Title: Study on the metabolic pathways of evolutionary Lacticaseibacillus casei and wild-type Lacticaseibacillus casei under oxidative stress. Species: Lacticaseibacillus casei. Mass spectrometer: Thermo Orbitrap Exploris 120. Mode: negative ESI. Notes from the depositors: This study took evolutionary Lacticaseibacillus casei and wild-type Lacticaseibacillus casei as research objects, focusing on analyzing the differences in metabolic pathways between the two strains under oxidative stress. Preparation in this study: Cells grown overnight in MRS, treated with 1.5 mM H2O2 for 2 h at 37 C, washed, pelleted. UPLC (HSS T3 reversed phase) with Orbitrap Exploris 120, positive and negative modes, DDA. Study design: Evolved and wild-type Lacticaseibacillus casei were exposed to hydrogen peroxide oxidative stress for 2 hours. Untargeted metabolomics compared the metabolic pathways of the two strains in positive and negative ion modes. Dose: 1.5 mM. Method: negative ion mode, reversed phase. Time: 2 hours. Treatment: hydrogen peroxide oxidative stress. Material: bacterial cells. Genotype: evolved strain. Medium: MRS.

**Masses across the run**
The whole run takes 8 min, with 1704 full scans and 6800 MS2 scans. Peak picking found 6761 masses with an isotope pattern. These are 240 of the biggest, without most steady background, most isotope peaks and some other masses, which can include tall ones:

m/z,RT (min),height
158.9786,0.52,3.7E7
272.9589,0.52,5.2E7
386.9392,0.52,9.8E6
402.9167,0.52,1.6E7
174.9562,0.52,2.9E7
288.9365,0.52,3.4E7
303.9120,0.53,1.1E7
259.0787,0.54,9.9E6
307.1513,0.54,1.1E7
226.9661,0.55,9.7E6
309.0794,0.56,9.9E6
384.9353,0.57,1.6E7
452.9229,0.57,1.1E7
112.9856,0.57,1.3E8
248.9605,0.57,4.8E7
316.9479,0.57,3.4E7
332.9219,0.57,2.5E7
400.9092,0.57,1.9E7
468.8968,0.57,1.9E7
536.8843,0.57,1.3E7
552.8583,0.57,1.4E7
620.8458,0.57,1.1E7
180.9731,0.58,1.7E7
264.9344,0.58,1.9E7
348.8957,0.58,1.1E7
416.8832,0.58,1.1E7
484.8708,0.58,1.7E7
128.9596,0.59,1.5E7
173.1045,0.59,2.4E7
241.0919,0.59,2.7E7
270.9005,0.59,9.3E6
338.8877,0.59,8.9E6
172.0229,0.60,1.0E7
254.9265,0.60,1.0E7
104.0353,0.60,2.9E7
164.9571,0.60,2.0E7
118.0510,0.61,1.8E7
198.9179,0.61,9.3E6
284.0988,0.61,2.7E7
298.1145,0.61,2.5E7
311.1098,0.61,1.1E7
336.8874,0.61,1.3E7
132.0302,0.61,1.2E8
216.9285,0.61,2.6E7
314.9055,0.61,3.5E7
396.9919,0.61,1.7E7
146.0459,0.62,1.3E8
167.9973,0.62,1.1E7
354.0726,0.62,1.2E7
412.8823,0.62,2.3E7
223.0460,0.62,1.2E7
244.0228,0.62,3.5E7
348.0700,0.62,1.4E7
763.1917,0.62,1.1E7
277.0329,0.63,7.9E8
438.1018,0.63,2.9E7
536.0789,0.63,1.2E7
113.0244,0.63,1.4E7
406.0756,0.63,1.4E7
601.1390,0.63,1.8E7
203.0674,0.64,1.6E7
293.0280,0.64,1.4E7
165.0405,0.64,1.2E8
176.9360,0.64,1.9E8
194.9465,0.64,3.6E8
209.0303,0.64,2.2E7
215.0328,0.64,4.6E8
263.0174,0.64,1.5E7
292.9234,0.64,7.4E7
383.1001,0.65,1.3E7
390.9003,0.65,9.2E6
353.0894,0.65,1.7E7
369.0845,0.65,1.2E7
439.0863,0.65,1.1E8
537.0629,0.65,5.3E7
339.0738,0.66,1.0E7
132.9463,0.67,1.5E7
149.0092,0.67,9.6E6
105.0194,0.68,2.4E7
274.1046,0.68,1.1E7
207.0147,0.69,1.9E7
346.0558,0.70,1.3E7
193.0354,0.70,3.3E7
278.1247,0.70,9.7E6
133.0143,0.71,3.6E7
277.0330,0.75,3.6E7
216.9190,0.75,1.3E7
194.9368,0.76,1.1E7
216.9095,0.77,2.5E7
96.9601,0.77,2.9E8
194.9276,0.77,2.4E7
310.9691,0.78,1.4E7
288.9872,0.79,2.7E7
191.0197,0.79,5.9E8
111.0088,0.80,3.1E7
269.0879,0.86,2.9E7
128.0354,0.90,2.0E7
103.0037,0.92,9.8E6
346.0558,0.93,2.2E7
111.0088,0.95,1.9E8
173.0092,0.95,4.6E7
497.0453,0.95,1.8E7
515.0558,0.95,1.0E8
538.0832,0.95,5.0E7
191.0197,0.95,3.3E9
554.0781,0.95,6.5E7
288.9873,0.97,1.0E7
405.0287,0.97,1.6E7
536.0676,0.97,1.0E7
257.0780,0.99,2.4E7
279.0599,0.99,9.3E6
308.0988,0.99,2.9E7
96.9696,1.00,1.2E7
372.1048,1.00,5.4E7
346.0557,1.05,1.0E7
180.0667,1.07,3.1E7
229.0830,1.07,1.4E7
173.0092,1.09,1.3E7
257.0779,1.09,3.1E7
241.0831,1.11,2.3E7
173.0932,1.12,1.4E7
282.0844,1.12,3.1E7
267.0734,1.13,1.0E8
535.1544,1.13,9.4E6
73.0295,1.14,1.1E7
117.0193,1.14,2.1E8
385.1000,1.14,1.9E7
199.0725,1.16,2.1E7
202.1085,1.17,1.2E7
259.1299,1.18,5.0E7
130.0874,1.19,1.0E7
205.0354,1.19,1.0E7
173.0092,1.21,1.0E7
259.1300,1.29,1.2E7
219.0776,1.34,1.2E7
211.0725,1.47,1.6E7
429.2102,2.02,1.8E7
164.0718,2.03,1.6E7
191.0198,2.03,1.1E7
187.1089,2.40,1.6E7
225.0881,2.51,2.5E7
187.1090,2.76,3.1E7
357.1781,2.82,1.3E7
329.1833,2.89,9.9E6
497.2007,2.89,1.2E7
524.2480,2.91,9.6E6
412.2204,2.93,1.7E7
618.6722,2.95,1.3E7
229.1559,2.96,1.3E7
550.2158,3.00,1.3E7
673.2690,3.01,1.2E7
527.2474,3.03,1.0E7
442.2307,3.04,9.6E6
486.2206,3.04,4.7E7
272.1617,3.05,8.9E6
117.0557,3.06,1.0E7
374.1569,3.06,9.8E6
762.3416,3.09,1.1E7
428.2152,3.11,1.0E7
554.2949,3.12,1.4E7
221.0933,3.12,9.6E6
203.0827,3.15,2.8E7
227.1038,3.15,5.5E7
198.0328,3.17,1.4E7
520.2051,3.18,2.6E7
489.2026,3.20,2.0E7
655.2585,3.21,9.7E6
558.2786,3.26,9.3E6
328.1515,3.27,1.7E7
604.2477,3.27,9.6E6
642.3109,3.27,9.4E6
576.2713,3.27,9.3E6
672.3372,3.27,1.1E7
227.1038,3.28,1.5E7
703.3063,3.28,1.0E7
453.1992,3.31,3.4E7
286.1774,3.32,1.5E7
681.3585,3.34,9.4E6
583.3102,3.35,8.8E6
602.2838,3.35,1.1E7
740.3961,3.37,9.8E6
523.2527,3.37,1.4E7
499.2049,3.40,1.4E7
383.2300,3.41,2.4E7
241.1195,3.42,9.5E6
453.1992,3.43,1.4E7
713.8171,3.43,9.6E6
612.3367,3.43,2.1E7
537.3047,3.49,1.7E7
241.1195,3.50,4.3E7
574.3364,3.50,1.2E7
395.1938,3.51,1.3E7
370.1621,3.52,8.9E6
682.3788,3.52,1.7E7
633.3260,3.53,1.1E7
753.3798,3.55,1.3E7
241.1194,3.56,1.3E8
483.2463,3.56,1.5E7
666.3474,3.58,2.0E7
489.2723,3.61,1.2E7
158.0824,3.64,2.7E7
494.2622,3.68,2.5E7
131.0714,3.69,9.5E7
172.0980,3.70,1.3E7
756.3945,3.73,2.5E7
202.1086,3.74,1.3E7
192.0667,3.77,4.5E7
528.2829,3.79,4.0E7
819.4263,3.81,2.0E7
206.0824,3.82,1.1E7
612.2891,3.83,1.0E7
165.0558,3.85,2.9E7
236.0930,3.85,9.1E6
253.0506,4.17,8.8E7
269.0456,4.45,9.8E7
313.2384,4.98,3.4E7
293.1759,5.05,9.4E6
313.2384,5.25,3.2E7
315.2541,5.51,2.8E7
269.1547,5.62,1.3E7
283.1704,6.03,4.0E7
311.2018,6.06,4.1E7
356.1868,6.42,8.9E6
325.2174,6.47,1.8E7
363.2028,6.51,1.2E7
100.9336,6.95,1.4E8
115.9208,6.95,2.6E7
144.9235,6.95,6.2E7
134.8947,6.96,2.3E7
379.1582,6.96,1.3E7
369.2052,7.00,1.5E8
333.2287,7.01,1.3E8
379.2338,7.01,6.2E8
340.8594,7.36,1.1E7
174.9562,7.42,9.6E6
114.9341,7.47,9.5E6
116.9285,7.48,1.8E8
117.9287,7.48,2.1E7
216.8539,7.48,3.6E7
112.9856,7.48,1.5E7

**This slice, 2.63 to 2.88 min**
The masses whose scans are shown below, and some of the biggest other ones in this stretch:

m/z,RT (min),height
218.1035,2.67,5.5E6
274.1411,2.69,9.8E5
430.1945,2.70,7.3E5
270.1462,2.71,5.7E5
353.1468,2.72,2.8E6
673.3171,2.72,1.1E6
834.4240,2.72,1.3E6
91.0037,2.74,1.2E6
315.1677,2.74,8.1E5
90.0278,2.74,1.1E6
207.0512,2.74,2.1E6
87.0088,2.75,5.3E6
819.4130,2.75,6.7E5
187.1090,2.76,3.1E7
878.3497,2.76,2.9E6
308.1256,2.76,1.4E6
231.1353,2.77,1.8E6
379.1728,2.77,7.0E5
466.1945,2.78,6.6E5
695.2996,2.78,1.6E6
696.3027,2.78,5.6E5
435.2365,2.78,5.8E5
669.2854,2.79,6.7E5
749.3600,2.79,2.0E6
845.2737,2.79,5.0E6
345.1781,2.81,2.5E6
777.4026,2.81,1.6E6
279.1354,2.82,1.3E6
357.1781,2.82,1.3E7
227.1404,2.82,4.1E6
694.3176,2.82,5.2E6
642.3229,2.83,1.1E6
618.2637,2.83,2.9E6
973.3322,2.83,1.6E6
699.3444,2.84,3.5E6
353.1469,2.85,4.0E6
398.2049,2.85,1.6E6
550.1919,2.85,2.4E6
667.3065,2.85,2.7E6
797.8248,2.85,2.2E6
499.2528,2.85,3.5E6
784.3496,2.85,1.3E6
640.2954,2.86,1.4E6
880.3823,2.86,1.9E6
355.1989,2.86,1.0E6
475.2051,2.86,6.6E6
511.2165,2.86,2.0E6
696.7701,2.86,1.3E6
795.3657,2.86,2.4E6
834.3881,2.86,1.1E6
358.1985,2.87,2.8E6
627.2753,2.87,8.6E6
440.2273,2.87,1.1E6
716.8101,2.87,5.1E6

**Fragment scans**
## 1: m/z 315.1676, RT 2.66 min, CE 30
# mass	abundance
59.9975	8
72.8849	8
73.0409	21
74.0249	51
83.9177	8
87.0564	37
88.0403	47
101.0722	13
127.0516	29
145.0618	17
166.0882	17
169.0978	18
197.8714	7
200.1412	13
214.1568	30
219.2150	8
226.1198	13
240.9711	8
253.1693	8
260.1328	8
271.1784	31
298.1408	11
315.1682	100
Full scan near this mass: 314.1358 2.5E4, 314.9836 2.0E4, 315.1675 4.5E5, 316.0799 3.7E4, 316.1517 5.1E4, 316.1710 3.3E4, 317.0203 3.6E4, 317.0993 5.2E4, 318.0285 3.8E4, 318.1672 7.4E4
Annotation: Ion C13H23N4O5-, likely [M-H]- of C13H24N4O5; structure open.
Annotated peaks: 73.0409 C2H5N2O-; 74.0249 C2H4NO2-; 87.0564 C3H7N2O-; 88.0403 C3H6NO2-; 101.0722 C4H9N2O-; 127.0516 C5H7N2O2-; 145.0618 C5H9N2O3-; 166.0882 C9H12NO2-; 169.0978 C8H13N2O2-; 200.1412 C9H18N3O2-; 214.1568 C10H20N3O2-; 226.1198 C10H16N3O3- (C3H7NO2 lost); 271.1784 C12H23N4O3- (CO2 lost); 298.1408 C13H20N3O5- (NH3 lost); 315.1682 C13H23N4O5- precursor

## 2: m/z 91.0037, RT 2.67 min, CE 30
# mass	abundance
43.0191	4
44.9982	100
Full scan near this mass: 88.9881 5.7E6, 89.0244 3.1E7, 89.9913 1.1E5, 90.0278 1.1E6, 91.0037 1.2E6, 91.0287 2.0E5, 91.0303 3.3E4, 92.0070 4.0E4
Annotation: Composition C2H3O4-; not identified further.
Annotated peaks: 44.9982 CHO2- (CH2O2 lost)

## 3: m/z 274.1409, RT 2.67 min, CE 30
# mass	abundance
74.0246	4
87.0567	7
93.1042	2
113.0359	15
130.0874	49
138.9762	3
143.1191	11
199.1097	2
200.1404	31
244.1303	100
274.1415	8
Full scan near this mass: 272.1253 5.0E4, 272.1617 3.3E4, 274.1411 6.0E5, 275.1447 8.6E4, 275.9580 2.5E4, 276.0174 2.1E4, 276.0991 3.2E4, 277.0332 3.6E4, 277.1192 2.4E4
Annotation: Ion C11H20N3O5-, likely [M-H]- of C11H21N3O5; structure open.
Ranked candidates for C11H21N3O5 [M-H]-: Ser-Gly-Ile, CCC(C)C(NC(=O)CNC(=O)C(N)CO)C(=O)O 0.08; Ser-Gly-Leu, CC(C)CC(NC(=O)CNC(=O)C(N)CO)C(=O)O 0.05; other 0.87
Annotated peaks: 74.0246 C2H4NO2-; 87.0567 C3H7N2O-; 113.0359 C4H5N2O2-; 130.0874 C6H12NO2-; 143.1191 C7H15N2O-; 200.1404 C9H18N3O2- (C2H2O3 lost); 244.1303 C10H18N3O4- (CH2O lost); 274.1415 C11H20N3O5- precursor

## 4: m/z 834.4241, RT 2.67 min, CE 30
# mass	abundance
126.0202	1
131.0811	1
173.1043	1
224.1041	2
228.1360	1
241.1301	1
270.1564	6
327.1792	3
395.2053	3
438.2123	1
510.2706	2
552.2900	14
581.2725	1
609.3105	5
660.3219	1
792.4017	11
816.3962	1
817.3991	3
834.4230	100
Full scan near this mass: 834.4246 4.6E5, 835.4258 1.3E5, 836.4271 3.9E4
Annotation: Ion C35H56N13O11-, likely [M-H]- of C35H57N13O11; structure open.
Annotated peaks: 126.0202 C5H4NO3-; 173.1043 C6H13N4O2-; 224.1041 C10H14N3O3-; 228.1360 C10H18N3O3-; 581.2725 C29H37N6O7-; 609.3105 C25H41N10O8-; 660.3219 C28H42N11O8-; 792.4017 C34H54N11O11- (CH2N2 lost); 834.4230 C35H56N13O11- precursor

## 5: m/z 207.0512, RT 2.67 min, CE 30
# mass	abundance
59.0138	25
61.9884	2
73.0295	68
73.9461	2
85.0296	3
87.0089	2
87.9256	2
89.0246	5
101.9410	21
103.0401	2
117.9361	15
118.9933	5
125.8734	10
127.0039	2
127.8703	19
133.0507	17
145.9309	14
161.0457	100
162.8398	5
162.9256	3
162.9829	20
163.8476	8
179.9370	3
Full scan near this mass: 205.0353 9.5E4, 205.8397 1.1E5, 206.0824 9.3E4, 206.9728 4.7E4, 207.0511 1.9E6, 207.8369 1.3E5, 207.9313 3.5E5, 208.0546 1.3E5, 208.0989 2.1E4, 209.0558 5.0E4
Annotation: Composition C7H11O7-; not identified further.
Annotated peaks: 59.0138 C2H3O2-; 73.0295 C3H5O2-; 89.0246 C3H5O3-; 133.0507 C5H9O4- (C2H2O3 lost); 161.0457 C6H9O5- (CH2O2 lost)

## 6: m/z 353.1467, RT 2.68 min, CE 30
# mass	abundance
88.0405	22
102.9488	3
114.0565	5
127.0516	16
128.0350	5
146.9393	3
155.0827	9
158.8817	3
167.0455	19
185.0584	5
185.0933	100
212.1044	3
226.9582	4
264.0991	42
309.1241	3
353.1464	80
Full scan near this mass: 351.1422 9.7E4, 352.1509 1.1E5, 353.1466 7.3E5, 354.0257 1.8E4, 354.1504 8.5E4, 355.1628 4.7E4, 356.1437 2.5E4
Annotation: Composition C15H21N4O6-; not identified further.
Annotated peaks: 88.0405 C3H6NO2-; 114.0565 C5H8NO2-; 127.0516 C5H7N2O2-; 128.0350 C5H6NO3-; 155.0827 C7H11N2O2-; 167.0455 C7H7N2O3-; 185.0933 C8H13N2O3-; 264.0991 C12H14N3O4- (C3H7NO2 lost); 353.1464 C15H21N4O6- precursor

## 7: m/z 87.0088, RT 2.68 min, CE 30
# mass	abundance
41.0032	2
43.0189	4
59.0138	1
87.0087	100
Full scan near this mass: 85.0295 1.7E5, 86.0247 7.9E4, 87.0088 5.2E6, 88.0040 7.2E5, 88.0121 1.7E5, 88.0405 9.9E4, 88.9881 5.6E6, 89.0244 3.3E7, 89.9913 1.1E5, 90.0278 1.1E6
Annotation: Composition C3H3O3-; not identified further.
Annotated peaks: 41.0032 C2HO- (CH2O2 lost); 43.0189 C2H3O- (CO2 lost); 59.0138 C2H3O2- (CO lost); 87.0087 C3H3O3- precursor

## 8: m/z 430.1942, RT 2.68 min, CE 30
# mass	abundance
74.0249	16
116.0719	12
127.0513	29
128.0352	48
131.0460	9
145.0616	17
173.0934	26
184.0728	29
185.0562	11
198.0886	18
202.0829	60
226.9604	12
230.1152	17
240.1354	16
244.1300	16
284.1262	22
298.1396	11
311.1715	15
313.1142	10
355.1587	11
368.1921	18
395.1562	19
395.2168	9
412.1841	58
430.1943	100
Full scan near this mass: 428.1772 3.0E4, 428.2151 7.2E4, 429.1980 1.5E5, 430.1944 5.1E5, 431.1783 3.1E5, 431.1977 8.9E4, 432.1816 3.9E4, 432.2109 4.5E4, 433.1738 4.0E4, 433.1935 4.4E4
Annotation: Ion C17H28N5O8-, likely [M-H]- of C17H29N5O8; structure open.
Annotated peaks: 74.0249 C2H4NO2-; 116.0719 C5H10NO2-; 127.0513 C5H7N2O2-; 128.0352 C5H6NO3-; 131.0460 C4H7N2O3-; 145.0616 C5H9N2O3-; 173.0934 C7H13N2O3-; 184.0728 C7H10N3O3-; 185.0562 C7H9N2O4-; 198.0886 C8H12N3O3-; 202.0829 C7H12N3O4-; 230.1152 C9H16N3O4-; 240.1354 C11H18N3O3-; 244.1300 C10H18N3O4-; 284.1262 C12H18N3O5-; 395.1562 C17H23N4O7- (H2O + NH3 lost); 412.1841 C17H26N5O7- (H2O lost); 430.1943 C17H28N5O8- precursor

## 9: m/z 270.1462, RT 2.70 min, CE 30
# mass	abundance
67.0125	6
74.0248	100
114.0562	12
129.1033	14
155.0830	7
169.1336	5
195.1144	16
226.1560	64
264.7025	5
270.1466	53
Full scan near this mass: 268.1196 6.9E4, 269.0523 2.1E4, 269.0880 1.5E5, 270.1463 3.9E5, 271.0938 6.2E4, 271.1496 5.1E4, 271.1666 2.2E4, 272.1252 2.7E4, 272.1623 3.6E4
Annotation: Composition C12H20N3O4-; not identified further.
Annotated peaks: 74.0248 C2H4NO2-; 114.0562 C5H8NO2-; 129.1033 C6H13N2O-; 155.0830 C7H11N2O2-; 195.1144 C10H15N2O2- (C2H5NO2 lost); 226.1560 C11H20N3O2- (CO2 lost); 270.1466 C12H20N3O4- precursor

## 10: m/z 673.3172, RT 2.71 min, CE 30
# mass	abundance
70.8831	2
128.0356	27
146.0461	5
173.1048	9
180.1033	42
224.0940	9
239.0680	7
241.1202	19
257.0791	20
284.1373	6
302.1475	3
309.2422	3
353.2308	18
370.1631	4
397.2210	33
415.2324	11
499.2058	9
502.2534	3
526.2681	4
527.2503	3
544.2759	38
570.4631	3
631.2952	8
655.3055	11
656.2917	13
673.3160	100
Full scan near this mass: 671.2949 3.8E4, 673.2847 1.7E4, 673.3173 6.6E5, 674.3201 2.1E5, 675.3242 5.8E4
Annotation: Ion C27H45N8O12-, likely [M-H]- of C27H46N8O12; structure open. Class: Polypeptides.
Annotated peaks: 128.0356 C5H6NO3-; 146.0461 C5H8NO4-; 173.1048 C6H13N4O2-; 180.1033 C10H14NO2-; 224.0940 C12H10N5-; 257.0791 C11H9N6O2-; 284.1373 C11H18N5O4-; 302.1475 C11H20N5O5-; 353.2308 C16H29N6O3-; 397.2210 C17H29N6O5-; 631.2952 C26H43N6O12- (CH2N2 lost); 655.3055 C27H43N8O11- (H2O lost); 656.2917 C27H42N7O12- (NH3 lost); 673.3160 C27H45N8O12- precursor

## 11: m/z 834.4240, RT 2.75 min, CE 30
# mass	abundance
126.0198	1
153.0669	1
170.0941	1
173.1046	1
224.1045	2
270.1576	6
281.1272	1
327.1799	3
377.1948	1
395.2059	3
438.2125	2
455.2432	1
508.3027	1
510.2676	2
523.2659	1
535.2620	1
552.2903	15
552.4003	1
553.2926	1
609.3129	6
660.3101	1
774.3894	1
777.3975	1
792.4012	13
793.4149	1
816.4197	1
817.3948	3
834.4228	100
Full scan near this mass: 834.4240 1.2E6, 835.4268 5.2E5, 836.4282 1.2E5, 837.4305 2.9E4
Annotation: Ion C35H56N13O11-, likely [M-H]- of C35H57N13O11; structure open.
Annotated peaks: 126.0198 C5H4NO3-; 153.0669 C7H9N2O2-; 170.0941 C7H12N3O2-; 173.1046 C6H13N4O2-; 224.1045 C10H14N3O3-; 270.1576 C11H20N5O3-; 327.1799 C14H19N10-; 438.2125 C22H32NO8-; 660.3101 C29H42N9O9-; 774.3894 C34H52N11O10- (CH4N2O lost); 792.4012 C34H54N11O11- (CH2N2 lost); 817.3948 C35H53N12O11- (NH3 lost); 834.4228 C35H56N13O11- precursor

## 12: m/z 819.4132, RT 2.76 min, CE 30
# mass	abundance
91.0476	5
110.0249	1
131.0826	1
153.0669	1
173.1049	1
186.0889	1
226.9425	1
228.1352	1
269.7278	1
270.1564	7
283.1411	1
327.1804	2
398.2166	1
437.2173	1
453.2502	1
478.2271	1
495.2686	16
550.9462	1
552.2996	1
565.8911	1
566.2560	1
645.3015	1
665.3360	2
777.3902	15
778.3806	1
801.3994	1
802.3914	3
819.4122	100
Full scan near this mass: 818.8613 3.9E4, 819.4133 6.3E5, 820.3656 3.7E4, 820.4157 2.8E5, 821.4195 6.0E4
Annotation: Ion C35H55N12O11-, likely [M-H]- of C35H56N12O11; structure open.
Annotated peaks: 110.0249 C5H4NO2-; 131.0826 C5H11N2O2-; 153.0669 C7H9N2O2-; 173.1049 C6H13N4O2-; 186.0889 C7H12N3O3-; 228.1352 C10H18N3O3-; 283.1411 C12H19N4O4-; 398.2166 C16H28N7O5-; 665.3360 C28H45N10O9-; 777.3902 C34H53N10O11- (CH2N2 lost); 801.3994 C35H53N12O10- (H2O lost); 819.4122 C35H55N12O11- precursor

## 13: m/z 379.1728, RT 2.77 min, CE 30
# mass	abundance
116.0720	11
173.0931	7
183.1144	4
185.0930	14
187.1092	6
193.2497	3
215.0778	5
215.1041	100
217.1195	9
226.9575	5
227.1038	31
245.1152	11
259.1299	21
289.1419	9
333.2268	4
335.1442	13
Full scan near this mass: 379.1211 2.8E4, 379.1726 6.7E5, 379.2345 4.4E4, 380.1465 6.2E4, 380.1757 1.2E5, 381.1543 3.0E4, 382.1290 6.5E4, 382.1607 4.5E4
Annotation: Ion C15H27N2O9-, likely [M-H]- of C15H28N2O9; structure open. Class: Carboxylic acids and derivatives.
Annotated peaks: 116.0720 C5H10NO2-; 173.0931 C7H13N2O3-; 183.1144 C9H15N2O2-; 185.0930 C8H13N2O3-; 187.1092 C8H15N2O3-; 215.0778 C6H15O8-; 215.1041 C9H15N2O4-; 217.1195 C9H17N2O4-; 227.1038 C10H15N2O4-; 245.1152 C10H17N2O5-; 259.1299 C11H19N2O5-

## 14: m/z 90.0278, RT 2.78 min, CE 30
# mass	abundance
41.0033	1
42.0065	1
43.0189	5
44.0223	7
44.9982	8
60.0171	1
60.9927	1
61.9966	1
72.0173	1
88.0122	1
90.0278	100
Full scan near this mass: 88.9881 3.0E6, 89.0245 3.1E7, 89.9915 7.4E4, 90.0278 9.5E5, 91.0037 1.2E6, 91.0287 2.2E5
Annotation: Composition C3H5O3-; not identified further. What was isolated is the M+1 isotope of that ion.

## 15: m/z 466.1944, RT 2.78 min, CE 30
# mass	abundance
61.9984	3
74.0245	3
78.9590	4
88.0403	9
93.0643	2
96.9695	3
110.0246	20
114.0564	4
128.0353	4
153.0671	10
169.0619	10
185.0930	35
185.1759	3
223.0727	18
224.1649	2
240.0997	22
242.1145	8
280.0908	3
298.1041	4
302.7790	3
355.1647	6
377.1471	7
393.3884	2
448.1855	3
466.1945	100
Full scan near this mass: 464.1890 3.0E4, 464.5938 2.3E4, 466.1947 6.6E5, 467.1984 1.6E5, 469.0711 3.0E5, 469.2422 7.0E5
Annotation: Composition C20H28N5O8-; not identified further.
Annotated peaks: 74.0245 C2H4NO2-; 88.0403 C3H6NO2-; 110.0246 C5H4NO2-; 114.0564 C5H8NO2-; 128.0353 C5H6NO3-; 153.0671 C7H9N2O2-; 169.0619 C7H9N2O3-; 185.0930 C8H13N2O3-; 223.0727 C10H11N2O4-; 224.1649 C13H22NO2-; 240.0997 C10H14N3O4-; 242.1145 C10H16N3O4-; 280.0908 C7H14N5O7-; 298.1041 C12H16N3O6-; 377.1471 C17H21N4O6- (C3H7NO2 lost); 466.1945 C20H28N5O8- precursor

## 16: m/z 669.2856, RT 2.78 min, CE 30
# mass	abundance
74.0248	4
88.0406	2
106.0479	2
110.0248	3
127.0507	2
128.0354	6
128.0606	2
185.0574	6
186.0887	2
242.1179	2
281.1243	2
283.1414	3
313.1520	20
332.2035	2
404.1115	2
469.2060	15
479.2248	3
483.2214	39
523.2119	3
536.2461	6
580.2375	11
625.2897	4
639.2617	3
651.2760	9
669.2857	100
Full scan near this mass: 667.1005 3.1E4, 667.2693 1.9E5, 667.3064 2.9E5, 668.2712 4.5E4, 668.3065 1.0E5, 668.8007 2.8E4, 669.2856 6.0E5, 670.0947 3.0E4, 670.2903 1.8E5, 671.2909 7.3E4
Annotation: Ion C27H41N8O12-, likely [M-H]- of C27H42N8O12; structure open.
Annotated peaks: 74.0248 C2H4NO2-; 88.0406 C3H6NO2-; 110.0248 C5H4NO2-; 127.0507 C5H7N2O2-; 128.0354 C5H6NO3-; 186.0887 C7H12N3O3-; 242.1179 C15H16NO2-; 281.1243 C11H21O8-; 283.1414 C12H19N4O4-; 313.1520 C13H21N4O5-; 469.2060 C19H29N6O8-; 483.2214 C20H31N6O8-; 523.2119 C17H31N8O11-; 580.2375 C24H34N7O10- (C3H7NO2 lost); 651.2760 C27H39N8O11- (H2O lost); 669.2857 C27H41N8O12- precursor

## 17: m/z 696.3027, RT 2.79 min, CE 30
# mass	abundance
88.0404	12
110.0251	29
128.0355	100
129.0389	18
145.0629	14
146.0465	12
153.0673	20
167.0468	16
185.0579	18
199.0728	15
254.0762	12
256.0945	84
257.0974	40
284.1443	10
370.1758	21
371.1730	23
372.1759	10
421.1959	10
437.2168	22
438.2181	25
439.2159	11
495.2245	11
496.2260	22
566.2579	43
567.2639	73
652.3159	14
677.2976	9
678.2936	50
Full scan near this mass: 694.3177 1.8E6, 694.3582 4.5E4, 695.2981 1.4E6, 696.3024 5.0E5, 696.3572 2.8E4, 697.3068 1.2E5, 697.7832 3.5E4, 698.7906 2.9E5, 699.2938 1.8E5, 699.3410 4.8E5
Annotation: Low-mass fragments fit 153.0673 C7H9N2O2-, 128.0355 C5H6NO3-, 110.0251 C5H4NO2-, 88.0404 C3H6NO2-.

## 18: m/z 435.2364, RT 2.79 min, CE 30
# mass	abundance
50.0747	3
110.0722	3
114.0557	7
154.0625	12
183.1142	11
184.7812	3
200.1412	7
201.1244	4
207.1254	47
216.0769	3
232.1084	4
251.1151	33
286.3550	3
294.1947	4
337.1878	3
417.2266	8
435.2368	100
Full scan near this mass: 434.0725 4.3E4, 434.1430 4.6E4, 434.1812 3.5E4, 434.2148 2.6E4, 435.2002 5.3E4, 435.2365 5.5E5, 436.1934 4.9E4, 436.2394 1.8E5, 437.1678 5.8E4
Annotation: Composition C20H31N6O5-; not identified further.
Annotated peaks: 110.0722 C5H8N3-; 114.0557 C5H8NO2-; 154.0625 C6H8N3O2-; 183.1142 C9H15N2O2-; 200.1412 C9H18N3O2-; 201.1244 C9H17N2O3-; 207.1254 C10H15N4O-; 232.1084 C12H14N3O2-; 251.1151 C11H15N4O3-; 337.1878 C16H25N4O4- (C4H6N2O lost); 417.2266 C20H29N6O4- (H2O lost); 435.2368 C20H31N6O5- precursor

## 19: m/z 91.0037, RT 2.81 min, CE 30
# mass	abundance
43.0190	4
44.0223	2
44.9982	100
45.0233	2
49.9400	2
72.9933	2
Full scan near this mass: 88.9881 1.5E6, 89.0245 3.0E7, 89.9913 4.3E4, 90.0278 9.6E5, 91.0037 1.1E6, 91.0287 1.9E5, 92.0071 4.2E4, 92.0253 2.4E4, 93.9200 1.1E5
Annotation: Composition C2H3O4-; not identified further. This scan alone may not settle the call.
Annotated peaks: 44.9982 CHO2- (CH2O2 lost)

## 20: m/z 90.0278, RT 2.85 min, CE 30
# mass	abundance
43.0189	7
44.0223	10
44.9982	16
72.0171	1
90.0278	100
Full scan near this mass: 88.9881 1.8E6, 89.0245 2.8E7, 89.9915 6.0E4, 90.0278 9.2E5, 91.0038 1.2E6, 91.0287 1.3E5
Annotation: Composition C3H5O3-; not identified further. What was isolated is the M+1 isotope of that ion.

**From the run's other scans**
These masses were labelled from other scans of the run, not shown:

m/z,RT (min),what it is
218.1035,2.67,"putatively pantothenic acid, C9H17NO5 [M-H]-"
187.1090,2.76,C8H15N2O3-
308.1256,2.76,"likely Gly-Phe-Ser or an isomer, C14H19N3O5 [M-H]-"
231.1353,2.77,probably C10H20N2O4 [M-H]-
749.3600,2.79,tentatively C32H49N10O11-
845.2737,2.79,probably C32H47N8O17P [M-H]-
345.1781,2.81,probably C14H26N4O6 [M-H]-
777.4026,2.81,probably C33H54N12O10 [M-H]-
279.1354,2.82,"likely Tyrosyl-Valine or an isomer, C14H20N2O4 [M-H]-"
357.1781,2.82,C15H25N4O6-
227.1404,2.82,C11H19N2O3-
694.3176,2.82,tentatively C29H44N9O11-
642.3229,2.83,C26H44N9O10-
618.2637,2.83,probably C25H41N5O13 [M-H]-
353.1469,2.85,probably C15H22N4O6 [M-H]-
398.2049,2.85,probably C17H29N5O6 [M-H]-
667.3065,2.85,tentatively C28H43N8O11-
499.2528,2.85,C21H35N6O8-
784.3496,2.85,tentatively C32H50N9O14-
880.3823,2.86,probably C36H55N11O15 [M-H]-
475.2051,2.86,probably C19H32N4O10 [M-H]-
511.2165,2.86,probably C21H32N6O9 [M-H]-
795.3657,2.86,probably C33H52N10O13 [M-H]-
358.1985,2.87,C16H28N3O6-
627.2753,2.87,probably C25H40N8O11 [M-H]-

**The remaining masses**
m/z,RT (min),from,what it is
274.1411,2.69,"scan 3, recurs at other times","probably C11H21N3O5 [M-H]- (perhaps background, or a peak's tail)"
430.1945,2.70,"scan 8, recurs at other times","probably C17H29N5O8 [M-H]- (perhaps background, or a peak's tail)"
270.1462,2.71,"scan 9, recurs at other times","C12H20N3O4- (perhaps background, or a peak's tail)"
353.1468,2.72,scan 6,C15H21N4O6-
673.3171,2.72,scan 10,probably C27H46N8O12 [M-H]-
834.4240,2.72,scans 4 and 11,probably C35H57N13O11 [M-H]-
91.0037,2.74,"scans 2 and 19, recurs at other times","C2H3O4- (perhaps background, or a peak's tail)"
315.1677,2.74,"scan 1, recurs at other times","probably C13H24N4O5 [M-H]- (perhaps background, or a peak's tail)"
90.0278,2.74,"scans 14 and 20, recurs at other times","perhaps an isotope peak of C3H5O3- (perhaps background, or a peak's tail)"
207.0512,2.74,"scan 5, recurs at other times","C7H11O7- (perhaps background, or a peak's tail)"
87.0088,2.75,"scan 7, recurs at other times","C3H3O3- (perhaps background, or a peak's tail)"
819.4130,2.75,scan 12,probably C35H56N12O11 [M-H]-
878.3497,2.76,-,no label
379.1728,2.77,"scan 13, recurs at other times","probably C15H28N2O9 [M-H]- (perhaps background, or a peak's tail)"
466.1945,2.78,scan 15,C20H28N5O8-
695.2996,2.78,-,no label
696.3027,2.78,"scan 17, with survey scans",probably an isotope peak of 695.2996
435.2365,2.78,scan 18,C20H31N6O5-
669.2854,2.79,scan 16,probably C27H42N8O12 [M-H]-
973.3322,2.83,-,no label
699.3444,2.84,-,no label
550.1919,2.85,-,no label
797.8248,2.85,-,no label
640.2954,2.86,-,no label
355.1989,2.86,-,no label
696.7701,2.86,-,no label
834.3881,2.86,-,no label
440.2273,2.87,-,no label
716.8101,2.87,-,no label